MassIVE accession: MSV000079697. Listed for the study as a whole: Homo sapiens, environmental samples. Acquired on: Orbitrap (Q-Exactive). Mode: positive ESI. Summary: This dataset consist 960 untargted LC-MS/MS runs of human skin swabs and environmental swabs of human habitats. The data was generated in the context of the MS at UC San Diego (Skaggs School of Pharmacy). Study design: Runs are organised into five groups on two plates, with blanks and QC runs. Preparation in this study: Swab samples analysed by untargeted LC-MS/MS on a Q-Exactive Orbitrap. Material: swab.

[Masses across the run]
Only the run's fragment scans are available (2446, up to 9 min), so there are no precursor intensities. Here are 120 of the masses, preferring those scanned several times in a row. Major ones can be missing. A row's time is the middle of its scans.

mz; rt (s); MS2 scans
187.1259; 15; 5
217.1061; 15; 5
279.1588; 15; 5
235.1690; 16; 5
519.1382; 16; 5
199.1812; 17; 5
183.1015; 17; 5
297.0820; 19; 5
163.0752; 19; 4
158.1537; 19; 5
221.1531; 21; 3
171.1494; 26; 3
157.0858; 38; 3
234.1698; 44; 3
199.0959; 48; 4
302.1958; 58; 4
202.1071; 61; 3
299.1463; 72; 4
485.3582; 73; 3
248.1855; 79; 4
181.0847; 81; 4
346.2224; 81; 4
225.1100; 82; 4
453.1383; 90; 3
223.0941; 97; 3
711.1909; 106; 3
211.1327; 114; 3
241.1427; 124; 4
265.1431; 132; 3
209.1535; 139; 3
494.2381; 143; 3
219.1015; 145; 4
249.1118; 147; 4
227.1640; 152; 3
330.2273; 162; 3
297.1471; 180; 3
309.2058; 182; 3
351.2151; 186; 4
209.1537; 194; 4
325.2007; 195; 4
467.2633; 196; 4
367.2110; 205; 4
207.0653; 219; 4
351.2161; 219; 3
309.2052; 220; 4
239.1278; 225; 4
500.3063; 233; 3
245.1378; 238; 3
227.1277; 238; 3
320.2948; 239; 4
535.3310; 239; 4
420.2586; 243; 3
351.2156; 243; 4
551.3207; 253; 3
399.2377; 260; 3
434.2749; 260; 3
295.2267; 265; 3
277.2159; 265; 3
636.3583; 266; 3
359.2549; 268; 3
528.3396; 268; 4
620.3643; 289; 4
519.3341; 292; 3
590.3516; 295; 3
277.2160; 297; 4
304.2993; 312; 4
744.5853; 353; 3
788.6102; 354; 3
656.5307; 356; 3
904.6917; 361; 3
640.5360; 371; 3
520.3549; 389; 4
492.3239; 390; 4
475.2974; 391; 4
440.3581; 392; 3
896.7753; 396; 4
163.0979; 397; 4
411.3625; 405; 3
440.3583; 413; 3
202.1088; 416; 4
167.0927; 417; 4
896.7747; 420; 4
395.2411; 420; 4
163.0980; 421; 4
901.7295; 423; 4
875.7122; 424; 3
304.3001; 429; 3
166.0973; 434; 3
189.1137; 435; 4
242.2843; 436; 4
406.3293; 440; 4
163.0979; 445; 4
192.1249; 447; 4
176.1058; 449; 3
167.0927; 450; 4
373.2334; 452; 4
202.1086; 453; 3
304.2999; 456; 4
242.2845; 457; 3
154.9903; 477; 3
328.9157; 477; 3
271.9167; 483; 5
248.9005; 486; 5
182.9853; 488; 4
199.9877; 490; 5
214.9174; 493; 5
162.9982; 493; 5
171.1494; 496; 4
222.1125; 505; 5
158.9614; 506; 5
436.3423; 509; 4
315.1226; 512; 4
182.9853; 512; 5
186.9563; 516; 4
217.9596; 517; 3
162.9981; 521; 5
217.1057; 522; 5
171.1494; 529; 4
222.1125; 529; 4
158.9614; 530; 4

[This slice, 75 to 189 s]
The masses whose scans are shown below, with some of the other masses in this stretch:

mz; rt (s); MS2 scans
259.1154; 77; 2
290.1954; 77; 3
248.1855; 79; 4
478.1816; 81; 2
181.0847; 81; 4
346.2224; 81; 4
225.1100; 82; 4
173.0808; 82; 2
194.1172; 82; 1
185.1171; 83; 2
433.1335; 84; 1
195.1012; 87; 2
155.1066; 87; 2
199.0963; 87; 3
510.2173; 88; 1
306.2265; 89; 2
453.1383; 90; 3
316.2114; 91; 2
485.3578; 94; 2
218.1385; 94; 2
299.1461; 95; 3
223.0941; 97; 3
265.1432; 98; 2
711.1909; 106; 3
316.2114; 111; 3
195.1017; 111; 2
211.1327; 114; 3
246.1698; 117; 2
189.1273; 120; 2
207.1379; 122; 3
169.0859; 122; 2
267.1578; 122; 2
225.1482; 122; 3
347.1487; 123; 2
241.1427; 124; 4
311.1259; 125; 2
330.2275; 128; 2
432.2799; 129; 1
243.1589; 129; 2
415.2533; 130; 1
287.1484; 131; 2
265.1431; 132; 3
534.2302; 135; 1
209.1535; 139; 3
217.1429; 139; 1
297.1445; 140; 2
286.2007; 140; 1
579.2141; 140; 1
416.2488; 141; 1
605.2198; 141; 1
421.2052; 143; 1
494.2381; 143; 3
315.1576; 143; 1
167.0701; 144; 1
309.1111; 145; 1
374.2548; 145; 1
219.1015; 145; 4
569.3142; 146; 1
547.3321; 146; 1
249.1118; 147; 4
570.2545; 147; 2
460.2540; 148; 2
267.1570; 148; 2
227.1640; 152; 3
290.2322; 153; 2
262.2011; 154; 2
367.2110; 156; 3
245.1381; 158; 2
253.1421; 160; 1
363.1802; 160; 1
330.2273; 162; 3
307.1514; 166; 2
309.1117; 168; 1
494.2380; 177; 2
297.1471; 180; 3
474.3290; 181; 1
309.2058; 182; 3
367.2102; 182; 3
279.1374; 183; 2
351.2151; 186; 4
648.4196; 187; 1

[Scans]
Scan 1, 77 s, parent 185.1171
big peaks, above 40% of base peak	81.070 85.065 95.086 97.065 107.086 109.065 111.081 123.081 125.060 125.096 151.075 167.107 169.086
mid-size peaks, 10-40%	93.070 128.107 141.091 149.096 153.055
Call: Likely formula C10H16O3 ([M+H]+, ion C10H17O3+).
Assigned peaks:
169.086 = C9H13O3+ (CH4 lost)
167.107 = C10H15O2+ (H2O lost)
151.075 = C9H11O2+
149.096 = C10H13O+ (2 H2O lost)
141.091 = C8H13O2+ (C2H4O lost)
125.096 = C8H13O+ (C2H4O2 lost)
125.060 = C7H9O2+ (C3H8O lost)
111.081 = C7H11O+ (C3H6O2 lost)
109.065 = C7H9O+ (C3H8O2 lost)
107.086 = C8H11+ (C2H6O3 lost)
97.065 = C6H9O+ (C4H8O2 lost)
95.086 = C7H11+ (C3H6O3 lost)
93.070 = C7H9+ (C3H8O3 lost)
85.065 = C5H9O+
81.070 = C6H9+

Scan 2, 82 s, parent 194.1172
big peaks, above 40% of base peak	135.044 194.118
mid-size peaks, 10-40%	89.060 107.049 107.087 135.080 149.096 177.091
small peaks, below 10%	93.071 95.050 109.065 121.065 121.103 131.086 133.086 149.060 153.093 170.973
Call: The ion is C11H16NO2+.
Assigned peaks:
194.118 = precursor
177.091 = C11H13O2+ (NH3 lost)
149.096 = C10H13O+ (CH3NO lost)
149.060 = C9H9O2+ (C2H7N lost)
135.080 = C9H11O+ (C2H5NO lost)
135.044 = C8H7O2+ (C3H9N lost)
131.086 = C10H11+ (CH5NO2 lost)
121.065 = C8H9O+ (C3H7NO lost)
109.065 = C7H9O+ (C4H7NO lost)
107.049 = C7H7O+ (C4H9NO lost)
95.050 = C6H7O+ (C5H9NO lost)

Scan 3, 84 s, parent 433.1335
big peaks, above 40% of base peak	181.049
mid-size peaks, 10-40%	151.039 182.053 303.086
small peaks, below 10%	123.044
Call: The ion is C18H25O12+.
Assigned peaks:
303.086 = C16H15O6+
181.049 = C9H9O4+
151.039 = C8H7O3+
123.044 = C7H7O2+

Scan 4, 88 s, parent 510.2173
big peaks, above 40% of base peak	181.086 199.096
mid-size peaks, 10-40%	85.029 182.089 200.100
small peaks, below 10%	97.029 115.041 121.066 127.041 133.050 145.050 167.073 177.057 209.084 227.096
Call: Likely formula C21H32O13 ([M+NH4]+, ion C21H36NO13+).
Assigned peaks:
199.096 = C10H15O4+
181.086 = C10H13O3+
145.050 = C6H9O4+
133.050 = C5H9O4+
97.029 = C5H5O2+
85.029 = C4H5O2+

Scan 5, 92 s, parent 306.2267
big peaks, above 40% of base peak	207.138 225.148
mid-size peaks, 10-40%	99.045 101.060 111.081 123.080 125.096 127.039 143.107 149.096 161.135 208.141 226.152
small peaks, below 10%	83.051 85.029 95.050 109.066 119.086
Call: Formula only (level 4): ion C15H32NO5+; adduct uncertain.
Assigned peaks:
225.148 = C13H21O3+
207.138 = C13H19O2+
149.096 = C10H13O+
143.107 = C8H15O2+
127.039 = C6H7O3+
125.096 = C8H13O+
119.086 = C9H11+
111.081 = C7H11O+
101.060 = C5H9O2+
99.045 = C5H7O2+
85.029 = C4H5O2+

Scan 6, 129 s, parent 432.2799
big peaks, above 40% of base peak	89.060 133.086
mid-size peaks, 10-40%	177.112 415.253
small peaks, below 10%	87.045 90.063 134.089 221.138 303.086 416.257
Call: [M+NH4]+ of C18H38O10, probably Nonaethylene glycol, OCCOCCOCCOCCOCCOCCOCCOCCOCCO. Class: Organooxygen compounds.
Structure candidates for C18H38O10 [M+NH4]+, most likely first:
Nonaethylene glycol, OCCOCCOCCOCCOCCOCCOCCOCCOCCO: 0.88
not listed: 0.12
Assigned peaks:
415.253 = C18H39O10+ (NH3 lost)
177.112 = C8H17O4+ from *CCOCCOCCOCCO
133.086 = C6H13O3+ from *CCOCCOCCO
89.060 = C4H9O2+ from *CCOCCO
87.045 = C4H7O2+

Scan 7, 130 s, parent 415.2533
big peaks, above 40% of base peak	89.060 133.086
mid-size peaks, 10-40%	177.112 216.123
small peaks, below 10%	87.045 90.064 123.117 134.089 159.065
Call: Comes out with scan 6, and the two masses fit one molecule, C18H38O10, as [M+NH4]+ there and [M+H]+ here. That would make the ion C18H39O10+.
Assigned peaks:
177.112 = C8H17O4+
159.065 = C7H11O4+
133.086 = C6H13O3+
123.117 = C9H15+
89.060 = C4H9O2+
87.045 = C4H7O2+

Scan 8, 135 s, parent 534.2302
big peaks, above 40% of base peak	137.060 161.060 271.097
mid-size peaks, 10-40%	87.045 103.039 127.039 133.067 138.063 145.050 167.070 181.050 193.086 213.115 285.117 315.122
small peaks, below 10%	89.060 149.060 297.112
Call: Likely formula C27H32O10 ([M+NH4]+, ion C27H36NO10+).
Structure candidates for C27H32O10 [M+NH4]+, most likely first:
COc1cc(C(O)C(CO)Oc2ccc(C(O)C(CO)c3ccc(O)c(OC)c3)cc2OC)ccc1O: 0.18
not listed: 0.82
Assigned peaks:
315.122 = C18H19O5+
297.112 = C18H17O4+
285.117 = C10H21O9+
271.097 = C16H15O4+
213.115 = C14H15NO+•
193.086 = C11H13O3+
181.050 = C9H9O4+
167.070 = C9H11O3+
161.060 = C10H9O2+
149.060 = C9H9O2+
145.050 = C6H9O4+
137.060 = C8H9O2+
127.039 = C6H7O3+
103.039 = C4H7O3+
89.060 = C4H9O2+
87.045 = C4H7O2+

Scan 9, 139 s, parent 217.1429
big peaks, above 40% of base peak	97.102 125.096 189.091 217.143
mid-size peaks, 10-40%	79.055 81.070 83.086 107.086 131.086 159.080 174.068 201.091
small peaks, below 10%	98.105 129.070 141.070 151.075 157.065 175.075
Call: Likely formula C11H20O4 ([M+H]+, ion C11H21O4+).
Assigned peaks:
217.143 = precursor
151.075 = C9H11O2+
131.086 = C10H11+
129.070 = C10H9+
125.096 = C8H13O+ (C3H8O3 lost)
107.086 = C8H11+
97.102 = C7H13+
83.086 = C6H11+
81.070 = C6H9+
79.055 = C6H7+

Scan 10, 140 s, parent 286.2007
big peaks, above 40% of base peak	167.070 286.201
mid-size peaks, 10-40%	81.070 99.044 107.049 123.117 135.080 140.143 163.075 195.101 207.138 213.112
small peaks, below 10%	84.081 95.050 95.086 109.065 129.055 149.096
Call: The ion is C15H28NO4+.
Assigned peaks:
286.201 = precursor
213.112 = C11H17O4+ (C4H11N lost)
207.138 = C13H19O2+
149.096 = C10H13O+
135.080 = C9H11O+
129.055 = C6H9O3+
123.117 = C9H15+
109.065 = C7H9O+
107.049 = C7H7O+
99.044 = C5H7O2+
95.086 = C7H11+
95.050 = C6H7O+
81.070 = C6H9+

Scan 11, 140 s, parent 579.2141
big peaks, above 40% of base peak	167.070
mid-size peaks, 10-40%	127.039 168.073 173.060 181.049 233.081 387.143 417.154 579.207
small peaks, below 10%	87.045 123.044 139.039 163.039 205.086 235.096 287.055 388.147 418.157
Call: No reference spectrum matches. No formula scored well. By mass alone: 127.039 C6H7O3+, 123.044 C7H7O2+, 87.045 C4H7O2+.

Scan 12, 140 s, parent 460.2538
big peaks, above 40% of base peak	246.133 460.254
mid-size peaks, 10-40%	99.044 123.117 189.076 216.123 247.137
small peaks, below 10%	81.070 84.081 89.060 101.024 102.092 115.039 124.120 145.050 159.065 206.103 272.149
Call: Likely formula C22H37NO9 ([M+H]+, ion C22H38NO9+).
Structure candidates for C22H37NO9 [M+H]+, most likely first:
COC(=O)CCC(=O)OC1CC(C)(C)N(CCOC(=O)CCC(=O)OCCO)C(C)(C)C1 (in silico): 0.20
not listed: 0.80
Assigned peaks:
460.254 = precursor
272.149 = C13H22NO5+
246.133 = C11H20NO5+
216.123 = C10H18NO4+
189.076 = C8H13O5+
159.065 = C7H11O4+
145.050 = C6H9O4+
123.117 = C9H15+
115.039 = C5H7O3+
102.092 = C5H12NO+
101.024 = C4H5O3+
99.044 = C5H7O2+
89.060 = C4H9O2+
84.081 = C5H10N+
81.070 = C6H9+

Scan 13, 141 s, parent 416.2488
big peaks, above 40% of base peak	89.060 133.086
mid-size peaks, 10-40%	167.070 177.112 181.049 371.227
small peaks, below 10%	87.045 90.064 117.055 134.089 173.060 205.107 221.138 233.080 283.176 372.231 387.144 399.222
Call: Likely formula C17H34O10 ([M+NH4]+, ion C17H38NO10+).
Structure candidates for C17H34O10 [M+NH4]+, most likely first:
O=C(O)CCOCCOCCOCCOCCOCCOCCOCCO: 0.17
O=COCCOCCOCCOCCOCCOCCOCCOCCO (in silico): 0.08
not listed: 0.75
Assigned peaks:
399.222 = C17H35O10+ (NH3 lost)
371.227 = C16H35O9+ (CH3NO lost)
205.107 = C9H17O5+
181.049 = C9H9O4+
177.112 = C8H17O4+
173.060 = C11H9O2+
167.070 = C9H11O3+
133.086 = C6H13O3+
89.060 = C4H9O2+
87.045 = C4H7O2+

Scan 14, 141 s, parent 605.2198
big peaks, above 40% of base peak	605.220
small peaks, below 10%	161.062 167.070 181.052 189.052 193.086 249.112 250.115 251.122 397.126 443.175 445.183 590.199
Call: [M+Na]+ of C28H38O13; probably Lyoniresinol 9'-glucoside, COc1cc(C2c3c(cc(OC)c(O)c3OC)CC(CO)C2COC2OC(CO)C(O)C(O)C2O)cc(OC)c1O or a near isomer.
Assigned peaks:
605.220 = precursor
590.199 = C27H35NaO13+•
445.183 = C22H30NaO8+
397.126 = C20H22NaO7+
249.112 = C14H17O4+
193.086 = C11H13O3+
189.052 = C9H10NaO3+
167.070 = C9H11O3+

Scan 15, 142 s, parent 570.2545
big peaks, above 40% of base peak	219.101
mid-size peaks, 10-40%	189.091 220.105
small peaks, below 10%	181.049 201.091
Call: Tentatively 5'-Methoxyisolariciresinol 3alpha-O-beta-glucopyranoside, COc1cc2c(cc1O)C(c1cc(OC)c(O)c(OC)c1)C(COC1OC(CO)C(O)C(O)C1O)C(CO)C2 or a related isomer (C27H36O12, [M+NH4]+). Class: Lignan glycosides.
Structure candidates for C27H36O12 [M+NH4]+, most likely first:
5'-Methoxyisolariciresinol 3alpha-O-beta-glucopyranoside, COc1cc2c(cc1O)C(c1cc(OC)c(O)c(OC)c1)C(COC1OC(CO)C(O)C(O)C1O)C(CO)C2: 0.18
Lyoniside, COc1cc(C2c3c(cc(OC)c(O)c3OC)CC(CO)C2COC2OCC(O)C(O)C2O)cc(OC)c1O: 0.13
not listed: 0.69
Assigned peaks:
219.101 = C13H15O3+
189.091 = C12H13O2+

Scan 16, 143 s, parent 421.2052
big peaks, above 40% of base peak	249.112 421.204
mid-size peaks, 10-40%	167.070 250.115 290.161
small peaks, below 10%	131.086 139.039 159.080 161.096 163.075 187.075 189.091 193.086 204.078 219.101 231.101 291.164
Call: Elutes with scan 13, and the two masses fit one molecule, C17H34O10, as [M+NH4]+ there and [M+Na]+ here. The ion is then C17H34NaO10+.
Assigned peaks:
421.204 = precursor
249.112 = C14H17O4+
193.086 = C11H13O3+
189.091 = C12H13O2+
187.075 = C12H11O2+
167.070 = C9H11O3+
163.075 = C10H11O2+
159.080 = C11H11O+

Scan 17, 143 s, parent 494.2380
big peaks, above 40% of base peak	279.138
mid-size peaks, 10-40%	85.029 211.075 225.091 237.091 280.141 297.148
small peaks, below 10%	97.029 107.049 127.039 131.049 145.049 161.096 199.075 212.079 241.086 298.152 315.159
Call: Likely formula C25H32O9 ([M+NH4]+, ion C25H36NO9+).

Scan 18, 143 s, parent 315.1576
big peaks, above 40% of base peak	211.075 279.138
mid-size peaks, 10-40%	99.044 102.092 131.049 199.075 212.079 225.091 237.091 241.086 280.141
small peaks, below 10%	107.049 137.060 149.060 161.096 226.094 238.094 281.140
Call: Likely formula C19H22O4 ([M+H]+, ion C19H23O4+).
Structure candidates for C19H22O4 [M+H]+, most likely first:
Oc1ccc2cc1Oc1ccc(cc1)CCC(O)CC(O)CC2: 0.25
Oc1ccc2cc1Oc1ccc(cc1)CCCCC(O)C(O)C2 (in silico): 0.05
not listed: 0.70
Assigned peaks:
279.138 = C19H19O2+ (2 H2O lost)
241.086 = C15H13O3+ (C4H10O lost)
237.091 = C16H13O2+
225.091 = C15H13O2+ (C4H10O2 lost)
211.075 = C14H11O2+
199.075 = C13H11O2+
161.096 = C11H13O+
149.060 = C9H9O2+
137.060 = C8H9O2+
131.049 = C9H7O+
107.049 = C7H7O+
99.044 = C5H7O2+

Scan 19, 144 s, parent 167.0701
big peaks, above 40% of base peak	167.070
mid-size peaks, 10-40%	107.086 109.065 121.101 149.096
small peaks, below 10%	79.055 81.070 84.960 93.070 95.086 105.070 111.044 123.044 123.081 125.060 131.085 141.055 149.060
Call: Likely formula C9H10O3 ([M+H]+, ion C9H11O3+).
Assigned peaks:
167.070 = precursor
149.060 = C9H9O2+ (H2O lost)
141.055 = C7H9O3+ (C2H2 lost)
125.060 = C7H9O2+ (C2H2O lost)
123.044 = C7H7O2+ (C2H4O lost)
111.044 = C6H7O2+ (C3H4O lost)
109.065 = C7H9O+ (C2H2O2 lost)
105.070 = C8H9+ (CH2O3 lost)
95.086 = C7H11+ (C2O3 lost)
93.070 = C7H9+ (C2H2O3 lost)
81.070 = C6H9+ (C3H2O3 lost)
79.055 = C6H7+ (C3H4O3 lost)

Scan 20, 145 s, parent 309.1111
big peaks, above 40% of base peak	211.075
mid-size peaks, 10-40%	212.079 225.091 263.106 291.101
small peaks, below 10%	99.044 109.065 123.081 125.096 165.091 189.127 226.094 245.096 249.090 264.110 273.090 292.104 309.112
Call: Best ion formula, uncertain: C19H17O4+.
Structure candidates for C19H16O4 [M+H]+, most likely first:
O=C1C=Cc2ccc(O)c(c2)-c2cc(ccc2O)CCC(=O)C1 (in silico): 0.07
O=C1C=CC(=O)Cc2ccc(O)c(c2)-c2cc(ccc2O)CC1 (in silico): 0.04
not listed: 0.89
Assigned peaks:
309.112 = precursor
291.101 = C19H15O3+ (H2O lost)
273.090 = C19H13O2+ (2 H2O lost)
263.106 = C18H15O2+ (CH2O2 lost)
249.090 = C17H13O2+ (C2H4O2 lost)
245.096 = C18H13O+ (CH2O2 + H2O lost)
225.091 = C15H13O2+ (C4H4O2 lost)
211.075 = C14H11O2+ (C5H6O2 lost)
109.065 = C7H9O+
99.044 = C5H7O2+

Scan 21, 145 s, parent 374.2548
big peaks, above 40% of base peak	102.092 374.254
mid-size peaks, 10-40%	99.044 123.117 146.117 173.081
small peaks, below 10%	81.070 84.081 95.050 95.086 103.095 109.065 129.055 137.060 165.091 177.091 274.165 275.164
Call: Likely formula C19H35NO6 ([M+H]+, ion C19H36NO6+).
Structure candidates for C19H35NO6 [M+H]+, most likely first:
CCOC(=O)CCC(=O)OCCOCCN1C(C)(C)CC(O)CC1(C)C (in silico): 0.09
CCOC(=O)CCC(=O)OC(C)C1C(O)CC(C)(C)N(CCO)C1(C)C: 0.04
not listed: 0.87
Assigned peaks:
374.254 = precursor
275.164 = C17H23O3+
274.165 = C13H24NO5+
177.091 = C11H13O2+
173.081 = C8H13O4+
165.091 = C10H13O2+
146.117 = C7H16NO2+
137.060 = C8H9O2+
129.055 = C6H9O3+
123.117 = C9H15+
109.065 = C7H9O+
102.092 = C5H12NO+
99.044 = C5H7O2+
95.086 = C7H11+
95.050 = C6H7O+
84.081 = C5H10N+
81.070 = C6H9+

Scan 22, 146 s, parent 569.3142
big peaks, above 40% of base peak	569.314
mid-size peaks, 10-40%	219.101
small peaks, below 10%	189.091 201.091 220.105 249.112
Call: [M+Na]+ of C24H50O13, probably dodecaethylene glycol, OCCOCCOCCOCCOCCOCCOCCOCCOCCOCCOCCOCCO. Class: Organooxygen compounds. This ion alone may not settle the call.
Assigned peaks:
569.314 = precursor
249.112 = C14H17O4+
219.101 = C13H15O3+
189.091 = C12H13O2+

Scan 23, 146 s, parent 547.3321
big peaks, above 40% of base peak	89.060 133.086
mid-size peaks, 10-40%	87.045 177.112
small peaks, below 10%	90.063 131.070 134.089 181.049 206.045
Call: Appears at about the same time as scan 22, and the two masses fit one molecule, C24H50O13, as [M+Na]+ there and [M+H]+ here. [M+H]+ of C24H50O13, probably dodecaethylene glycol, OCCOCCOCCOCCOCCOCCOCCOCCOCCOCCOCCOCCO.
Structure candidates for C24H50O13 [M+H]+, most likely first:
dodecaethylene glycol, OCCOCCOCCOCCOCCOCCOCCOCCOCCOCCOCCOCCO: 0.83
not listed: 0.17
Assigned peaks:
181.049 = C9H9O4+
177.112 = C8H17O4+ from *CCOCCOCCOCCO
133.086 = C6H13O3+ from *CCOCCOCCO
89.060 = C4H9O2+ from *CCOCCO
87.045 = C4H7O2+

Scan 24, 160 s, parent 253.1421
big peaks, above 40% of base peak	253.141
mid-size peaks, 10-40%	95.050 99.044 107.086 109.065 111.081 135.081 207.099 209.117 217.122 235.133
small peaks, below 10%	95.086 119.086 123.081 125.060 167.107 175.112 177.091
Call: Level 3: related to the [M+H-H2O]+ ion of artemisinin, CC1CCC2C(C)C(=O)OC3OC4(C)CCC1C32OO4, with -C (-12.0000 Da). That gives C14H21O4+. The scaffold is a hypothesis.
Assigned peaks:
253.141 = precursor
235.133 = C14H19O3+ (H2O lost)
217.122 = C14H17O2+ (2 H2O lost)
177.091 = C11H13O2+ (C3H8O2 lost)
175.112 = C12H15O+ (C2H6O3 lost)
167.107 = C10H15O2+ (C4H6O2 lost)
135.081 = C9H11O+
119.086 = C9H11+
111.081 = C7H11O+
109.065 = C7H9O+
107.086 = C8H11+
95.086 = C7H11+
95.050 = C6H7O+

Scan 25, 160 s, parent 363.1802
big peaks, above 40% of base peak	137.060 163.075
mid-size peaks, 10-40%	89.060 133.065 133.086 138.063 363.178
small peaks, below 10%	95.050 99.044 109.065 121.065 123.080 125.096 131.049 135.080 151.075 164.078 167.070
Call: The ion is C20H27O6+.
Assigned peaks:
363.178 = precursor
167.070 = C9H11O3+
163.075 = C10H11O2+
151.075 = C9H11O2+
137.060 = C8H9O2+
135.080 = C9H11O+
133.086 = C6H13O3+
133.065 = C9H9O+
131.049 = C9H7O+
125.096 = C8H13O+
121.065 = C8H9O+
109.065 = C7H9O+
99.044 = C5H7O2+
95.050 = C6H7O+
89.060 = C4H9O2+

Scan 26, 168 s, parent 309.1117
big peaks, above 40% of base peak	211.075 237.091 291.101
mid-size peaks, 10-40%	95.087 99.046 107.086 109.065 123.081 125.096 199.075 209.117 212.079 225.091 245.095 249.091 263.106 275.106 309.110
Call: Best ion formula, uncertain: C19H17O4+.
Assigned peaks:
309.110 = precursor
291.101 = C19H15O3+ (H2O lost)
263.106 = C18H15O2+ (CH2O2 lost)
249.091 = C17H13O2+ (C2H4O2 lost)
237.091 = C16H13O2+ (C3H4O2 lost)
225.091 = C15H13O2+ (C4H4O2 lost)
211.075 = C14H11O2+ (C5H6O2 lost)
199.075 = C13H11O2+
109.065 = C7H9O+
107.086 = C8H11+

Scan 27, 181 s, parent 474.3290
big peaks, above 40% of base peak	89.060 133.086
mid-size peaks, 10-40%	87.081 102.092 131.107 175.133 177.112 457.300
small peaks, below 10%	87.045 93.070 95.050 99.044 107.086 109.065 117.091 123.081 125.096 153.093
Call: Likely formula C21H44O10 ([M+NH4]+, ion C21H48NO10+). Class: Organooxygen compounds.
Structure candidates for C21H44O10 [M+NH4]+, most likely first:
CCCOCCOCCOCCOCCOCCOCCOCCOCCOCCO: 0.44
CC(C)OCCOCCOCCOCCOCCOCCOCCOCCOCCO: 0.14
CC(C)C(O)COCCOCCOCCOCCOCCOCCOCCOCCO: 0.04
not listed: 0.38
Assigned peaks:
457.300 = C21H45O10+ (NH3 lost)
177.112 = C8H17O4+
175.133 = C9H19O3+
133.086 = C6H13O3+
131.107 = C7H15O2+
125.096 = C8H13O+
117.091 = C6H13O2+
109.065 = C7H9O+
107.086 = C8H11+
99.044 = C5H7O2+
95.050 = C6H7O+
93.070 = C7H9+
89.060 = C4H9O2+
87.081 = C5H11O+
87.045 = C4H7O2+

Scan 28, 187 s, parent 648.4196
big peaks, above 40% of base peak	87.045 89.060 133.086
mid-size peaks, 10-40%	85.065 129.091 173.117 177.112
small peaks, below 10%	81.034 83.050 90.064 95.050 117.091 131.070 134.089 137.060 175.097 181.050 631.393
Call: Likely formula C29H58O14 ([M+NH4]+, ion C29H62NO14+). Class: Organooxygen compounds.
Structure candidates for C29H58O14 [M+NH4]+, most likely first:
C=CCOCCOCCOCCOCCOCCOCCOCCOCCOCCOCCOCCOCCOCCO: 0.50
C=C(C)OCCOCCOCCOCCOCCOCCOCCOCCOCCOCCOCCOCCOCCO (in silico): 0.03
not listed: 0.47
Assigned peaks:
181.050 = C9H9O4+
177.112 = C8H17O4+
173.117 = C9H17O3+
133.086 = C6H13O3+
131.070 = C6H11O3+
129.091 = C7H13O2+
117.091 = C6H13O2+
95.050 = C6H7O+
89.060 = C4H9O2+
87.045 = C4H7O2+
85.065 = C5H9O+

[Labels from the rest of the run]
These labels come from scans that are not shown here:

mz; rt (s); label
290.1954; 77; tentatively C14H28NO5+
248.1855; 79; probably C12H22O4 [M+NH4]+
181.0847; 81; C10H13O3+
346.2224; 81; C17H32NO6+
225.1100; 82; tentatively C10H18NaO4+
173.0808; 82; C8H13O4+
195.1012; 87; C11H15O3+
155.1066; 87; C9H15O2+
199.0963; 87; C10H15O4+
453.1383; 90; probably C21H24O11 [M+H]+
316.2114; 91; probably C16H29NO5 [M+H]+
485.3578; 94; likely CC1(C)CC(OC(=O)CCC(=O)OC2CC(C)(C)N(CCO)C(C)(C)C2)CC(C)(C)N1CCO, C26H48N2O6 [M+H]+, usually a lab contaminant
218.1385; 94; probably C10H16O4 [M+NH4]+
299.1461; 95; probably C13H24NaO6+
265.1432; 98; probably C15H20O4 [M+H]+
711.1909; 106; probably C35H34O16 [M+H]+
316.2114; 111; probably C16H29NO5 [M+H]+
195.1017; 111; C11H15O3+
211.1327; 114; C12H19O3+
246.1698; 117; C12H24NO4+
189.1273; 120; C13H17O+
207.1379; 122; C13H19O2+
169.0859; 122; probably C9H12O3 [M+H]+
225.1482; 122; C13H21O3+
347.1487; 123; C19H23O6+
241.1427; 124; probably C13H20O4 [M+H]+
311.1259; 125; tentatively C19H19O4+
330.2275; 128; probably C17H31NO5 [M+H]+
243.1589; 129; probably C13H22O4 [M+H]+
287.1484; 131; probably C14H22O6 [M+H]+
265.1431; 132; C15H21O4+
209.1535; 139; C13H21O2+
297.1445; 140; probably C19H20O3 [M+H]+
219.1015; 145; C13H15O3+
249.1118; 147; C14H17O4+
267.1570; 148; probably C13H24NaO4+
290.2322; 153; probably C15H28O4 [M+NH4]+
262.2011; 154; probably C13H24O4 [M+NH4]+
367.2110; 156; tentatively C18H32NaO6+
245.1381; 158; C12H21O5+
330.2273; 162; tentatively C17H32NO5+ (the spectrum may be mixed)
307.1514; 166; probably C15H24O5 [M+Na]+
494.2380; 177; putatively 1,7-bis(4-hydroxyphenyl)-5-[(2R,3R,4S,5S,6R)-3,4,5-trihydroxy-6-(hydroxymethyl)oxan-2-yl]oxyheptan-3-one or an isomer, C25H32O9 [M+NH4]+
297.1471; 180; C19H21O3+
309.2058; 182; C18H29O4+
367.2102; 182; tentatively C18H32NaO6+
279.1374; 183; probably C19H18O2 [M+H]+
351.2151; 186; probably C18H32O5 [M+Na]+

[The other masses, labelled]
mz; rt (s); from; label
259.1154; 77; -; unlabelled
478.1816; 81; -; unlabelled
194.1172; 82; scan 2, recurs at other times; C11H16NO2+ (perhaps background, or a peak's tail)
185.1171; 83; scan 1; probably C10H16O3 [M+H]+
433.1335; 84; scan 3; C18H25O12+
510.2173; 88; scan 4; probably C21H32O13 [M+NH4]+
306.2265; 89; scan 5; C15H32NO5+
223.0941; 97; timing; probably [M+Na]+ of the molecule that gives 218.1385 (C10H16O4)
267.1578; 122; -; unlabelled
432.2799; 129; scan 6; likely Nonaethylene glycol, C18H38O10 [M+NH4]+, usually a lab contaminant
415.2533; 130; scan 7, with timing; probably [M+H]+ of the molecule that gives 432.2799 (likely Nonaethylene glycol), usually a lab contaminant
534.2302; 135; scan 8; probably C27H32O10 [M+NH4]+
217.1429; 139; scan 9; probably C11H20O4 [M+H]+
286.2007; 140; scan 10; C15H28NO4+
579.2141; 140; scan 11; unlabelled
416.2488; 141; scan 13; probably C17H34O10 [M+NH4]+, in a PEG-type series, so probably a contaminant
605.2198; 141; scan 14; likely Lyoniresinol 9'-glucoside or an isomer, C28H38O13 [M+Na]+
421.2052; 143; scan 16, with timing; probably [M+Na]+ of the molecule that gives 416.2488 (C17H34O10), in a PEG-type series, so probably a contaminant
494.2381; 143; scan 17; probably C25H32O9 [M+NH4]+
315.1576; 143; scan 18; probably C19H22O4 [M+H]+
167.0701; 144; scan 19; probably C9H10O3 [M+H]+
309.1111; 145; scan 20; tentatively C19H17O4+
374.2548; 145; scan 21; probably C19H35NO6 [M+H]+
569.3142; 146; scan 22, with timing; probably [M+Na]+ of the molecule that gives 547.3321 (likely dodecaethylene glycol), usually a lab contaminant
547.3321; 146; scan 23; likely dodecaethylene glycol, C24H50O13 [M+H]+, usually a lab contaminant
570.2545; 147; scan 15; tentatively 5'-Methoxyisolariciresinol 3alpha-O-beta-glucopyranoside or an isomer, C27H36O12 [M+NH4]+
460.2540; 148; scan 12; probably C22H37NO9 [M+H]+
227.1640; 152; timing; probably [M+H-H2O]+ of the molecule that gives 262.2011 (C13H24O4)
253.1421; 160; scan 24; C14H21O4+
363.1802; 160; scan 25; C20H27O6+
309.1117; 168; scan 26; tentatively C19H17O4+
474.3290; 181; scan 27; probably C21H44O10 [M+NH4]+
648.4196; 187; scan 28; probably C29H58O14 [M+NH4]+, in a PEG-type series, so probably a contaminant

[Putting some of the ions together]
- At 94 s, 2 masses probably come from one molecule, C10H16O4: 218.1385 [M+NH4]+ and 223.0941 [M+Na]+.
- At 129 s, 2 masses probably come from one molecule, likely Nonaethylene glycol (C18H38O10), usually a lab contaminant: 432.2799 [M+NH4]+ and 415.2533 [M+H]+.
- At 141 s, 2 masses probably come from one molecule, C17H34O10, in a PEG-type series, so probably a contaminant: 416.2488 [M+NH4]+ and 421.2052 [M+Na]+.
- At 146 s, 2 masses probably come from one molecule, likely dodecaethylene glycol (C24H50O13), usually a lab contaminant: 547.3321 [M+H]+ and 569.3142 [M+Na]+.
- At 154 s, 2 masses probably come from one molecule, C13H24O4: 262.2011 [M+NH4]+ and 227.1640 [M+H-H2O]+.